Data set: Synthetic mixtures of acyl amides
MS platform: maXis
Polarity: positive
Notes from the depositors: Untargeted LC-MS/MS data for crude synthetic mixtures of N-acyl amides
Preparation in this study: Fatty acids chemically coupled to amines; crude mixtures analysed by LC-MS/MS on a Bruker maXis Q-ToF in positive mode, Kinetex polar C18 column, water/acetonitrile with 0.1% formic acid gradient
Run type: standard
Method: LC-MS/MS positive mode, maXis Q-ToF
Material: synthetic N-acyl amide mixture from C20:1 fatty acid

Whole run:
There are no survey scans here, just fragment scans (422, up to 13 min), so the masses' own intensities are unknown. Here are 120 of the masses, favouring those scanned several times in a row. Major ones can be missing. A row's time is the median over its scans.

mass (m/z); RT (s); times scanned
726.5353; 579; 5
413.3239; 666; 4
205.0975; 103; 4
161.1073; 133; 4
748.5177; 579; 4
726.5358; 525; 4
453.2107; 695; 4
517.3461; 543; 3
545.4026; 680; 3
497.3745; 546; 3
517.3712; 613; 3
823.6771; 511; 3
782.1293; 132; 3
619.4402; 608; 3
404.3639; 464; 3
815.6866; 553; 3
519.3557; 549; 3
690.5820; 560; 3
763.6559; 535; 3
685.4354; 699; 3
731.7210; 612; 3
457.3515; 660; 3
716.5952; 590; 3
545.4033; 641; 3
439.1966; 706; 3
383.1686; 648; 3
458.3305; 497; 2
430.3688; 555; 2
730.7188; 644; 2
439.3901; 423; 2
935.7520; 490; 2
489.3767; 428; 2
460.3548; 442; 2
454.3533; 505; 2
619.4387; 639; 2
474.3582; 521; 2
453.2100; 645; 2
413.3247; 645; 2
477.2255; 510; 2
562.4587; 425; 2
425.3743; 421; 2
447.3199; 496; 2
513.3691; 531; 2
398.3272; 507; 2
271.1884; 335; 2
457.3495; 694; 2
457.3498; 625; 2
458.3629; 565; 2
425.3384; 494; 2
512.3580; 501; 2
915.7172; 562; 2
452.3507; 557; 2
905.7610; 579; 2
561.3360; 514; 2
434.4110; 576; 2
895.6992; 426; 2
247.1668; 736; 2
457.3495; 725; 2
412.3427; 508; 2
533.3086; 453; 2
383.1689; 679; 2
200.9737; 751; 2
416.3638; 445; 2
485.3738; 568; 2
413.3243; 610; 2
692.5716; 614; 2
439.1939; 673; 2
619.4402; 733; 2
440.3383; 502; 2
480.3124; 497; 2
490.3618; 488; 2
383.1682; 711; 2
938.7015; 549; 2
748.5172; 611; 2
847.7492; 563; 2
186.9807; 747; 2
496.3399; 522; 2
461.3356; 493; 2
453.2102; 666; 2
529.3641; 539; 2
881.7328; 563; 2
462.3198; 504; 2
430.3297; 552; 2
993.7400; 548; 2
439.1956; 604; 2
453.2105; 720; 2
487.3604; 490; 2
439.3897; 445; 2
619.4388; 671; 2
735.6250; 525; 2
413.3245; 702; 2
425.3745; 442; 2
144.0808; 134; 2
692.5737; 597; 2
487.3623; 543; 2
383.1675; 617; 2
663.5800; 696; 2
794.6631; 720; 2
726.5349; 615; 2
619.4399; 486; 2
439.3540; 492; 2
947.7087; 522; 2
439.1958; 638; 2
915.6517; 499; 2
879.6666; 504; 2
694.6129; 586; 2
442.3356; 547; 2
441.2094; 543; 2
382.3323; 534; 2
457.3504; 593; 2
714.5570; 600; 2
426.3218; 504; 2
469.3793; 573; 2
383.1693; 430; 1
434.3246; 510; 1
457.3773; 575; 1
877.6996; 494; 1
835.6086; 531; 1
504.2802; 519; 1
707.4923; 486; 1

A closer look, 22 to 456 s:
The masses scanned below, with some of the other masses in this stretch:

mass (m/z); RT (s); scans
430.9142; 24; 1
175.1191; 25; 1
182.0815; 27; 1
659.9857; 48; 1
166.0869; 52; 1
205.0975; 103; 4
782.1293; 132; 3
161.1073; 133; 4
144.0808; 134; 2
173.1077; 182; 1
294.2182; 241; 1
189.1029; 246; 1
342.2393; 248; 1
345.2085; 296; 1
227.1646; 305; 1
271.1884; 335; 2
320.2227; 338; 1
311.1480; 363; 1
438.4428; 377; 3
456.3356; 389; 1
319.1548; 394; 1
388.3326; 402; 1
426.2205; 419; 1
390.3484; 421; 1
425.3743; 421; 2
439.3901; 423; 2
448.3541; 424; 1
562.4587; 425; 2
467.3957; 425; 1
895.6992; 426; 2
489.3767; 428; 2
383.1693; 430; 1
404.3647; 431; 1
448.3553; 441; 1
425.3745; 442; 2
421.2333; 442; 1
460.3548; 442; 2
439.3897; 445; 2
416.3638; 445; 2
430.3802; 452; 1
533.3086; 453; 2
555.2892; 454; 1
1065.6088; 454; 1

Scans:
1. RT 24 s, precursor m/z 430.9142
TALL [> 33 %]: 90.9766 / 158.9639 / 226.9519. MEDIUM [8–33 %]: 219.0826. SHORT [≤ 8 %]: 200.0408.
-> Reads as salt cluster ion. Estimated probability 0.84.

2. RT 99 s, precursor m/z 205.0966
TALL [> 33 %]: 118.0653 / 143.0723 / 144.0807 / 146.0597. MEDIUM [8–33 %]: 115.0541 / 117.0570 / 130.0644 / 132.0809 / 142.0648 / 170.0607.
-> [M+H]+ of C11H12N2O2, probably Tryptophan, NC(Cc1c[nH]c2ccccc12)C(=O)O. Estimated probability 0.72. Class: Indoles and derivatives.
Possible structures for C11H12N2O2 [M+H]+ (probability):
  Tryptophan, NC(Cc1c[nH]c2ccccc12)C(=O)O, p=72%
  none of these, p=28%
Peaks:
  115.0541 C9H7+ loss of C2H6N2O2
  117.0570 C8H7N+•
  118.0653 C8H8N+ (*c1c[nH]c2ccccc12)
  130.0644 C9H8N+ indolylmethyl (quinolinium)
  132.0809 C9H10N+ (*Cc1c[nH]c2ccccc12)
  142.0648 C10H8N+ loss of CH5NO2
  143.0723 C10H9N+•
  144.0807 C10H10N+ loss of CH3NO2
  146.0597 C9H8NO+ loss of C2H5NO
  170.0607 C11H8NO+ loss of H2O + NH3

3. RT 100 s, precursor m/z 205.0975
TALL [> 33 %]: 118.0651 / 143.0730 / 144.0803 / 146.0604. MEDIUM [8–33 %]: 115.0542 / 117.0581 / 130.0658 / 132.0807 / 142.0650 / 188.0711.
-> C11H12N2O2, seen as [M+H]+. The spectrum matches Tryptophan, c1(CC(N)C(=O)O)c[nH]c2ccccc12 (MSI level 2). Belongs to Indoles and derivatives.
Peaks:
  115.0542 C9H7+ loss of C2H6N2O2
  117.0581 C8H7N+•
  118.0651 C8H8N+ (*c1c[nH]c2ccccc12)
  130.0658 C9H8N+ indolylmethyl (quinolinium)
  132.0807 C9H10N+ (*Cc1c[nH]c2ccccc12)
  142.0650 C10H8N+ loss of CH5NO2
  143.0730 C10H9N+•
  144.0803 C10H10N+ loss of CH3NO2
  146.0604 C9H8NO+ loss of C2H5NO
  188.0711 C11H10NO2+ loss of NH3

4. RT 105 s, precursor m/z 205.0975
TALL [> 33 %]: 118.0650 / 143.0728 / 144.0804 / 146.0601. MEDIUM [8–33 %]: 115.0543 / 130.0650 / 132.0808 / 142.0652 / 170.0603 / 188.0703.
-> Tryptophan, C11H12N2O2, [M+H]+, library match (level 2). SMILES NC(Cc1c[nH]c2ccccc12)C(=O)O. Compound class: Organoheterocyclic compounds > Indoles and derivatives.
Peaks:
  115.0543 C9H7+ loss of C2H6N2O2
  118.0650 C8H8N+ (*c1c[nH]c2ccccc12)
  130.0650 C9H8N+ indolylmethyl (quinolinium)
  132.0808 C9H10N+ (*Cc1c[nH]c2ccccc12)
  142.0652 C10H8N+ loss of CH5NO2
  143.0728 C10H9N+•
  144.0804 C10H10N+ loss of CH3NO2
  146.0601 C9H8NO+ loss of C2H5NO
  170.0603 C11H8NO+ loss of H2O + NH3
  188.0703 C11H10NO2+ loss of NH3

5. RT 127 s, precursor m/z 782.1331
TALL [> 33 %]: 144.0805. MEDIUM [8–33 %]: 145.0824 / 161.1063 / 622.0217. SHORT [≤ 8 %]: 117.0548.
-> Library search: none. Formula: undetermined. By mass alone: 144.0805 C10H10N+, 117.0548 C5H9O3+.

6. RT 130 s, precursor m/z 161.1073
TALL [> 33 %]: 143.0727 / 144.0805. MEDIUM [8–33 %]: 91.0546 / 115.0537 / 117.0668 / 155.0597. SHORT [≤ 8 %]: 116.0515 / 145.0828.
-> [M+H]+ of C10H12N2, probably Tryptamine, NCCc1c[nH]c2ccccc12. Estimated probability 0.83. Class: Indoles and derivatives.
Possible structures for C10H12N2 [M+H]+ (probability):
  Tryptamine, NCCc1c[nH]c2ccccc12, p=83%
  none of these, p=17%
Peaks:
  91.0546 C7H7+ loss of C3H6N2
  115.0537 C9H7+ loss of CH6N2
  143.0727 C10H9N+•
  144.0805 C10H10N+ loss of NH3

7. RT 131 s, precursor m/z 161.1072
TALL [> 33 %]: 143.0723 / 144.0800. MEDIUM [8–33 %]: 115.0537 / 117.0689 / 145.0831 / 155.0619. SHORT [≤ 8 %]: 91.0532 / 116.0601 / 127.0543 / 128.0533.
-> Tentative composition C10H13N2+. This ion alone may not settle the call. Estimated probability 0.66.
Peaks:
  115.0537 C9H7+ loss of CH6N2
  117.0689 C9H9+ loss of CH4N2
  143.0723 C10H9N+•
  144.0800 C10H10N+ loss of NH3

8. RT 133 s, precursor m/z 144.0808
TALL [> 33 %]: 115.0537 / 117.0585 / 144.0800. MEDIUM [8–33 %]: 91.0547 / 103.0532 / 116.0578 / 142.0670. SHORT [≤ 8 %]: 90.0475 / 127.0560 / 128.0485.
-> Comes out with scan 6, and the two masses fit one molecule, C10H12N2, as [M+H]+ there and [M+H-NH3]+ here. So this ion is probably C10H10N+.

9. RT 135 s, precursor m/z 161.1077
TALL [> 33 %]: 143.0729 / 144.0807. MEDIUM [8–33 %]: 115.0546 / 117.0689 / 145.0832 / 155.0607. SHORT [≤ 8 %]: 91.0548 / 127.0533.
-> [M+H]+ of C10H12N2, probably Tryptamine, NCCc1c[nH]c2ccccc12. Estimated probability 0.83. Class: Indoles and derivatives.
Possible structures for C10H12N2 [M+H]+ (probability):
  Tryptamine, NCCc1c[nH]c2ccccc12, p=83%
  none of these, p=17%
Peaks:
  91.0548 C7H7+ loss of C3H6N2
  115.0546 C9H7+ loss of CH6N2
  117.0689 C9H9+ loss of CH4N2
  143.0729 C10H9N+•
  144.0807 C10H10N+ loss of NH3

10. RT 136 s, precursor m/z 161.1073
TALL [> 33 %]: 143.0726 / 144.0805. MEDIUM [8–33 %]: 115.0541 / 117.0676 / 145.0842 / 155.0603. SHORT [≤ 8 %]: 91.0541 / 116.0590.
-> [M+H]+ of C10H12N2, probably Tryptamine, NCCc1c[nH]c2ccccc12. Estimated probability 0.83. Class: Indoles and derivatives.
Possible structures for C10H12N2 [M+H]+ (probability):
  Tryptamine, NCCc1c[nH]c2ccccc12, p=83%
  none of these, p=17%
Peaks:
  91.0541 C7H7+ loss of C3H6N2
  115.0541 C9H7+ loss of CH6N2
  143.0726 C10H9N+•
  144.0805 C10H10N+ loss of NH3

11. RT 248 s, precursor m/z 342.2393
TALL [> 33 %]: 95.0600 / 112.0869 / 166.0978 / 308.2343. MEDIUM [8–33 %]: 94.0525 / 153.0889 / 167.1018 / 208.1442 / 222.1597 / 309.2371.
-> Tentative composition C17H32N3O4+. Estimated probability 0.80.
Peaks:
  94.0525 C5H6N2+•
  95.0600 C5H7N2+
  112.0869 C5H10N3+
  153.0889 C7H11N3O+•
  166.0978 C8H12N3O+
  208.1442 C11H18N3O+
  222.1597 C12H20N3O+

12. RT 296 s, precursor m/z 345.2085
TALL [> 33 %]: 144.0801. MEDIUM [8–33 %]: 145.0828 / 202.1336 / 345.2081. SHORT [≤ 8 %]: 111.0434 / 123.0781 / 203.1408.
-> Tentative composition C22H25N4+. Estimated probability 0.69.
Peaks:
  144.0801 C10H10N+
  202.1336 C12H16N3+
  345.2081 precursor

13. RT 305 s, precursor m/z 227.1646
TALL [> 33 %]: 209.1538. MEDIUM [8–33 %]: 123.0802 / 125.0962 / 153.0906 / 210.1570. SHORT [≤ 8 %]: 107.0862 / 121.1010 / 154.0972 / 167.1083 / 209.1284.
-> Ion C13H23O3+, likely [M+H]+ of C13H22O3; structure open. Estimated probability 0.97.
Peaks:
  107.0862 C8H11+
  121.1010 C9H13+
  123.0802 C8H11O+
  125.0962 C8H13O+
  153.0906 C9H13O2+ loss of C4H10O
  209.1538 C13H21O2+ loss of H2O

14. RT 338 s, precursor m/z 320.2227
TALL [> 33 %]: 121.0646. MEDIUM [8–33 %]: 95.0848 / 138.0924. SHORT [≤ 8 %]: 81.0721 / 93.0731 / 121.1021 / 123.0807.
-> Composition C19H30NO3+; not identified further. Estimated probability 1.00.
Peaks:
  95.0848 C7H11+
  121.0646 C8H9O+
  121.1021 C9H13+
  123.0807 C8H11O+

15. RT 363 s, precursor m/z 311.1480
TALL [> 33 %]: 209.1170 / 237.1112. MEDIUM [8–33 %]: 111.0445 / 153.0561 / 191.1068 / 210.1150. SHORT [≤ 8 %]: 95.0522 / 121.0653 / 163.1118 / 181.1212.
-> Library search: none. Formula: undetermined. By mass alone: 163.1118 C11H15O+, 121.0653 C8H9O+, 111.0445 C6H7O2+.

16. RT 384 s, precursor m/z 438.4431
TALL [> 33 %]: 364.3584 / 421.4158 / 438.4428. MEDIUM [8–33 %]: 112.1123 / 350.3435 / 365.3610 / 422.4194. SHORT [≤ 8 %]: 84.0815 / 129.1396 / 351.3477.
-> Probably FA 20:1 amide of spermidine, C27H55N3O, as [M+H]+. Estimated probability 0.80.
Peaks:
  84.0815 C5H10N+
  112.1123 C7H14N+
  129.1396 C7H17N2+
  364.3584 C24H46NO+ loss of C3H10N2
  421.4158 C27H53N2O+ loss of NH3
  438.4428 precursor

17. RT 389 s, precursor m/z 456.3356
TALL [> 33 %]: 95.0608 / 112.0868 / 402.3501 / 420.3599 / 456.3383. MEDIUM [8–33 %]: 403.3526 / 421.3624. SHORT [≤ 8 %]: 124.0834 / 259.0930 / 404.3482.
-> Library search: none. Formula: undetermined. By mass alone: 112.0868 C5H10N3+, 95.0608 C5H7N2+.

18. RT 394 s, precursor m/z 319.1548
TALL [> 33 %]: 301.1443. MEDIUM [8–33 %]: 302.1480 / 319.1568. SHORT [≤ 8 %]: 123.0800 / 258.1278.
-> Ion C18H23O5+, likely [M+H]+ of C18H22O5; structure open. Estimated probability 0.74.
Peaks:
  123.0800 C8H11O+
  301.1443 C18H21O4+ loss of H2O
  319.1568 precursor

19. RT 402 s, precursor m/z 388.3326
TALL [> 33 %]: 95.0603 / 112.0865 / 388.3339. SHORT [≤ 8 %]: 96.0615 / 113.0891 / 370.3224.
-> Ion C24H42N3O+, likely [M+H]+ of C24H41N3O; structure open. Estimated probability 0.73. Class: Fatty Acyls.
Peaks:
  95.0603 C5H7N2+
  112.0865 C5H10N3+
  370.3224 C24H40N3+ loss of H2O
  388.3339 precursor

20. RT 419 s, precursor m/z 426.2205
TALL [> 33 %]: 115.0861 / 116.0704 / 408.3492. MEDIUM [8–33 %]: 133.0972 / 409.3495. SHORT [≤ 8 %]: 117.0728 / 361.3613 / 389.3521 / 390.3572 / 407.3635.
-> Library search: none. Formula: undetermined. By mass alone: 133.0972 C5H13N2O2+, 116.0704 C5H10NO2+, 115.0861 C5H11N2O+.

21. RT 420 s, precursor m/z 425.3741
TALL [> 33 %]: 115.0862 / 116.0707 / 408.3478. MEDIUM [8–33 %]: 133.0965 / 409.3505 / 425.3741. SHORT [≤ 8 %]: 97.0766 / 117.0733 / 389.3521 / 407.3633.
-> FA 20:1 amide of ornithine, C25H48N2O3, [M+H]+ (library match). Class: N-acyl amide.
Peaks:
  97.0766 C5H9N2+
  115.0862 C5H11N2O+
  116.0707 C5H10NO2+
  133.0965 C5H13N2O2+
  389.3521 C25H45N2O+ loss of 2 H2O
  407.3633 C25H47N2O2+ loss of H2O
  408.3478 C25H46NO3+ loss of NH3
  425.3741 precursor

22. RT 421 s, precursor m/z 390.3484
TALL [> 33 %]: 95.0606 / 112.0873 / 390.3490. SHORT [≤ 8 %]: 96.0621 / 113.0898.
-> Ion C24H44N3O+, likely [M+H]+ of C24H43N3O; structure open. Estimated probability 1.00. Class: Fatty Acyls.
Peaks:
  95.0606 C5H7N2+
  112.0873 C5H10N3+
  390.3490 precursor

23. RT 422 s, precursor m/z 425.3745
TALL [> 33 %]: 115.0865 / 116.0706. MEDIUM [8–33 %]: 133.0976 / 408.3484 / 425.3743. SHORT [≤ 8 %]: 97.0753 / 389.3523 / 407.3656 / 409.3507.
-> Lipid FA 20:1 amide of ornithine (C25H48N2O3, [M+H]+), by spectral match. Compound class: N-acyl amide.
Peaks:
  97.0753 C5H9N2+
  115.0865 C5H11N2O+
  116.0706 C5H10NO2+
  133.0976 C5H13N2O2+
  389.3523 C25H45N2O+ loss of 2 H2O
  408.3484 C25H46NO3+ loss of NH3
  425.3743 precursor

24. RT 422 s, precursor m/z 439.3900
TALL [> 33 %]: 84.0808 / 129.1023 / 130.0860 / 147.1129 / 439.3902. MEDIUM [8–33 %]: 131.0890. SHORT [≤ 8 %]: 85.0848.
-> Ion C26H51N2O3+, likely [M+H]+ of C26H50N2O3; structure open. Estimated probability 0.99. Class: Carboxylic acids and derivatives.
Peaks:
  84.0808 C5H10N+
  129.1023 C6H13N2O+
  130.0860 C6H12NO2+
  147.1129 C6H15N2O2+
  439.3902 precursor

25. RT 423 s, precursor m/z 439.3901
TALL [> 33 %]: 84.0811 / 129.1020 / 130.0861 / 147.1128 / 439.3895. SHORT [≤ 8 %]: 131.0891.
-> Ion C26H51N2O3+, likely [M+H]+ of C26H50N2O3; structure open. Estimated probability 0.99. Class: Carboxylic acids and derivatives.
Peaks:
  84.0811 C5H10N+
  129.1020 C6H13N2O+
  130.0861 C6H12NO2+
  147.1128 C6H15N2O2+
  439.3895 precursor

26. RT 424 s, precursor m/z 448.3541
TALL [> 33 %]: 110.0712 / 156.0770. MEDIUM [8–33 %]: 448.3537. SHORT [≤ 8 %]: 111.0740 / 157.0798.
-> C26H45N3O3, seen as [M+H]+: *NC(Cc1ncc[nH]1)C(=O)O with * = one 20:1 acyl chain.
Peaks:
  110.0712 C5H8N3+
  156.0770 C6H10N3O2+
  448.3537 precursor

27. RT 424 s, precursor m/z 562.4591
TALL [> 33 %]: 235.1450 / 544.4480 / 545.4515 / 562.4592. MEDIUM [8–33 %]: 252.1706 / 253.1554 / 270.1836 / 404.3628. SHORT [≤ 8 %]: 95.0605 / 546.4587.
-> Tentative composition C33H60N3O4+. Estimated probability 0.67.
Peaks:
  95.0605 C5H7N2+
  235.1450 C13H19N2O2+
  252.1706 C13H22N3O2+
  253.1554 C13H21N2O3+
  404.3628 C25H46N3O+
  544.4480 C33H58N3O3+ loss of H2O
  562.4592 precursor

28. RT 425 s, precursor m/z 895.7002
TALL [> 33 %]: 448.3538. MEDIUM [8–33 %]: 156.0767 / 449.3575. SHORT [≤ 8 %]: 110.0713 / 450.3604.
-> Elutes with scan 26, and together they fit one molecule, C26H45N3O3, as [M+H]+ there and [2M+H]+ here. [2M+H]+ of C26H45N3O3; a weak lead is His-C20:1, CCCCCCCCC=CCCCCCCCCCC(=O)NC(Cc1ncc[nH]1)C(=O)O or something close to it. Estimated probability 0.58. Class: Carboxylic acids and derivatives. This ion alone may not settle the call.
Peaks:
  110.0713 C5H8N3+
  156.0767 C6H10N3O2+
  448.3538 C26H46N3O3+

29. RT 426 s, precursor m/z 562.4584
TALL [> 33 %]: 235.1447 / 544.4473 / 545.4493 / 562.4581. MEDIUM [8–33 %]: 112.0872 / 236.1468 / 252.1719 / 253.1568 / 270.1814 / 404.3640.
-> Tentative composition C33H60N3O4+. Estimated probability 0.67.
Peaks:
  112.0872 C5H10N3+
  235.1447 C13H19N2O2+
  252.1719 C15H24O3+•
  253.1568 C16H19N3+•
  270.1814 C13H24N3O3+
  404.3640 C25H46N3O+
  544.4473 C33H58N3O3+ loss of H2O
  562.4581 precursor

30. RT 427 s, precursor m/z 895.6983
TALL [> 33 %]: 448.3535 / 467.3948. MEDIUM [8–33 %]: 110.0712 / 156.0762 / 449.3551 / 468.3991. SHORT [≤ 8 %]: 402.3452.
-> Appears at about the same time as scan 26, and together they fit one molecule, C26H45N3O3, as [M+H]+ there and [2M+H]+ here. [2M+H]+ of C26H45N3O3; a weak lead is His-C20:1, CCCCCCCCC=CCCCCCCCCCC(=O)NC(Cc1ncc[nH]1)C(=O)O or something close to it. This ion alone may not settle the call. Estimated probability 0.52.
Peaks:
  110.0712 C5H8N3+
  156.0762 C6H10N3O2+
  448.3535 C26H46N3O3+
  467.3948 C26H51N4O3+

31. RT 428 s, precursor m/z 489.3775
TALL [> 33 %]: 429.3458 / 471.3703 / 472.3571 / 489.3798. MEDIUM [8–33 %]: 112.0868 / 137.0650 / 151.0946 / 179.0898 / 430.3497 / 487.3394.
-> Ion C26H50N4NaO3+, likely [M+Na]+ of C26H50N4O3; structure open. Estimated probability 0.90. Class: Carboxylic acids and derivatives. This ion alone may not settle the call.
Peaks:
  112.0868 C5H10N3+
  151.0946 C5H12N4Na+
  179.0898 C6H12N4NaO+
  429.3458 C25H46N2NaO2+ loss of CH4N2O
  489.3798 precursor

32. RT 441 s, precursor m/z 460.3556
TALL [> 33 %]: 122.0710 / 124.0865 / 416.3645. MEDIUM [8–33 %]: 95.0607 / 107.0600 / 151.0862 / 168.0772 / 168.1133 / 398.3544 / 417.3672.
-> Tentative composition C27H46N3O3+. Estimated probability 0.71.
Peaks:
  95.0607 C5H7N2+
  107.0600 C6H7N2+
  122.0710 C6H8N3+
  124.0865 C6H10N3+
  151.0862 C8H11N2O+
  168.0772 C7H10N3O2+
  168.1133 C8H14N3O+
  416.3645 C26H46N3O+ loss of CO2

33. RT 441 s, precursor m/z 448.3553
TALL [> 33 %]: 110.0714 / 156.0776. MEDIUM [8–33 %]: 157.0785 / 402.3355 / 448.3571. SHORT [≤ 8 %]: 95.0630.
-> Lipid *NC(Cc1ncc[nH]1)C(=O)O with * = one 20:1 acyl chain (C26H45N3O3, [M+H]+), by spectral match.
Peaks:
  110.0714 C5H8N3+
  156.0776 C6H10N3O2+
  448.3571 precursor

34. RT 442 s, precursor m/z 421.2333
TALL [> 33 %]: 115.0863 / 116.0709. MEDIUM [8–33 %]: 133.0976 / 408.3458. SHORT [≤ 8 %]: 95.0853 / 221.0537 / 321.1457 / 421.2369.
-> Composition C18H39NaO7P+; not identified further. A better scan would help confirm this. Some main peaks are unassigned, so the spectrum may be mixed.

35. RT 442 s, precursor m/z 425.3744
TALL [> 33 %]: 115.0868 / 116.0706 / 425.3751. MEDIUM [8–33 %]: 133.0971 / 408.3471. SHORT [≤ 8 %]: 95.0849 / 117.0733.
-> [M+H]+ of FA 20:1 amide of ornithine, C25H48N2O3; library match, given at the level the spectrum supports. The chain is known only by its carbons and double bonds. Belongs to N-acyl amide.
Peaks:
  95.0849 C7H11+
  115.0868 C5H11N2O+
  116.0706 C5H10NO2+
  133.0971 C5H13N2O2+
  408.3471 C25H46NO3+ loss of NH3
  425.3751 precursor

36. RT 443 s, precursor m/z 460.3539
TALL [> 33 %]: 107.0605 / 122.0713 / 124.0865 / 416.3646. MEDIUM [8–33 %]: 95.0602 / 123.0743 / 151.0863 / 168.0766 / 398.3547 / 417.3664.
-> Tentative composition C27H46N3O3+. Estimated probability 0.71.
Peaks:
  95.0602 C5H7N2+
  107.0605 C6H7N2+
  122.0713 C6H8N3+
  124.0865 C6H10N3+
  151.0863 C8H11N2O+
  168.0766 C7H10N3O2+
  416.3646 C26H46N3O+ loss of CO2

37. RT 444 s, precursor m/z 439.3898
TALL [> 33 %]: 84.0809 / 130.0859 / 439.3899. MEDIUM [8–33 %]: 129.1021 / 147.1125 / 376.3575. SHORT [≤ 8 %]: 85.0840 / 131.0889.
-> Ion C26H51N2O3+, likely [M+H]+ of C26H50N2O3; structure open. Estimated probability 0.99. Class: Carboxylic acids and derivatives.
Peaks:
  84.0809 C5H10N+
  129.1021 C6H13N2O+
  130.0859 C6H12NO2+
  147.1125 C6H15N2O2+
  376.3575 C25H46NO+ loss of CH5NO2
  439.3899 precursor

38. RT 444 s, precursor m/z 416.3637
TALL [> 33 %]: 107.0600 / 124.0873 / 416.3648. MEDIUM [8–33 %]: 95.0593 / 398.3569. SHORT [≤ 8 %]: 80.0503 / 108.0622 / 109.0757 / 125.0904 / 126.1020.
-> Ion C26H46N3O+, likely [M+H]+ of C26H45N3O; structure open. Estimated probability 0.82.
Peaks:
  80.0503 C5H6N+
  107.0600 C6H7N2+
  109.0757 C6H9N2+
  124.0873 C6H10N3+
  126.1020 C6H12N3+
  416.3648 precursor

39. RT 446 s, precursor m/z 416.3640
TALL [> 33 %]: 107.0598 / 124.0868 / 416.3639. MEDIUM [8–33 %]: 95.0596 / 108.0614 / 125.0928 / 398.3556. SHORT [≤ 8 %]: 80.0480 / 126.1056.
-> Ion C26H46N3O+, likely [M+H]+ of C26H45N3O; structure open. Estimated probability 0.82.
Peaks:
  95.0596 C5H7N2+
  107.0598 C6H7N2+
  124.0868 C6H10N3+
  416.3639 precursor

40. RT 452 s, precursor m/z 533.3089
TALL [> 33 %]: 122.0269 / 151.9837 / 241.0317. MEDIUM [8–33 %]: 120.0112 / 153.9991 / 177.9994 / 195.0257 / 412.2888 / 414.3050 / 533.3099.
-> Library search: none. Formula candidates: C26H49N2O5S2+, score 0.30.

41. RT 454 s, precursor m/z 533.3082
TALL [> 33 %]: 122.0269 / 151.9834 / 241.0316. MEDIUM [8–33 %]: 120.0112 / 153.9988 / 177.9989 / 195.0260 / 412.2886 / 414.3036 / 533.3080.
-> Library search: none. Formula candidates: C26H49N2O5S2+, score 0.27.

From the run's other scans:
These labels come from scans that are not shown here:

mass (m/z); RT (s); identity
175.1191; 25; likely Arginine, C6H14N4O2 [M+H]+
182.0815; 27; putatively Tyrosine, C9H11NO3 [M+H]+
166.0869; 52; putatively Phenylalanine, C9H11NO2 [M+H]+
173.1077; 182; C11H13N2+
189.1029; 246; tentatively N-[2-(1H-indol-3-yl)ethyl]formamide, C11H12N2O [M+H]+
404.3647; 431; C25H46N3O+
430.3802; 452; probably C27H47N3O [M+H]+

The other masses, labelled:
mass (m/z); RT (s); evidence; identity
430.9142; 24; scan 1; probably a salt cluster ion
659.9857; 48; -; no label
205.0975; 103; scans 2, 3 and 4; likely Tryptophan, C11H12N2O2 [M+H]+
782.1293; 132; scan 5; no label
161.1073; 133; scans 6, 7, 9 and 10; likely Tryptamine, C10H12N2 [M+H]+
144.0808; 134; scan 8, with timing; probably [M+H-NH3]+ of the molecule that gives 161.1073 (likely Tryptamine)
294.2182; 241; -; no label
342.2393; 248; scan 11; tentatively C17H32N3O4+
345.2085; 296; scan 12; tentatively C22H25N4+
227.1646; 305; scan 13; probably C13H22O3 [M+H]+
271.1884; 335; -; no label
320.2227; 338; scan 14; C19H30NO3+
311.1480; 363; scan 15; no label
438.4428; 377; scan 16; likely FA 20:1 amide of spermidine, C27H55N3O [M+H]+
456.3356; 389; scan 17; no label
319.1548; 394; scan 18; probably C18H22O5 [M+H]+
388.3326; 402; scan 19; probably C24H41N3O [M+H]+
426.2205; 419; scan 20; no label
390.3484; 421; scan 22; probably C24H43N3O [M+H]+
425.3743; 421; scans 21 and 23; putatively FA 20:1 amide of ornithine, C25H48N2O3 [M+H]+
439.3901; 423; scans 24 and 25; probably C26H50N2O3 [M+H]+
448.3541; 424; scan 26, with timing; probably [M+H]+ of the molecule that gives 895.6992 (tentatively His-C20:1 or an isomer)
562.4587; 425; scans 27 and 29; tentatively C33H60N3O4+
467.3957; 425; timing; probably [M+H]+ of the molecule that gives 489.3767 (C26H50N4O3)
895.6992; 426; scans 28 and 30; tentatively His-C20:1 or an isomer, C26H45N3O3 [2M+H]+
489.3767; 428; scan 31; probably C26H50N4O3 [M+Na]+
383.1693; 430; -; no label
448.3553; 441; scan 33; probably C26H45N3O3 [M+H]+
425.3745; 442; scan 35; putatively FA 20:1 amide of ornithine, C25H48N2O3 [M+H]+
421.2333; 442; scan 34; probably C18H39NaO7P+ (the spectrum may be mixed)
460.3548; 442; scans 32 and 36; tentatively C27H46N3O3+
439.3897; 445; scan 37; probably C26H50N2O3 [M+H]+
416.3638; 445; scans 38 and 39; probably C26H45N3O [M+H]+
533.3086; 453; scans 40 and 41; no label
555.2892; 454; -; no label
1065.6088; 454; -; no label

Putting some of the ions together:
- At 133 s, 2 masses probably come from one molecule, likely Tryptamine (C10H12N2): 161.1073 [M+H]+ and 144.0808 [M+H-NH3]+.
- At 426 s, 2 masses probably come from one molecule, tentatively His-C20:1 or an isomer (C26H45N3O3): 895.6992 [2M+H]+ and 448.3541 [M+H]+.
- At 428 s, 2 masses probably come from one molecule, C26H50N4O3: 489.3767 [M+Na]+ and 467.3957 [M+H]+.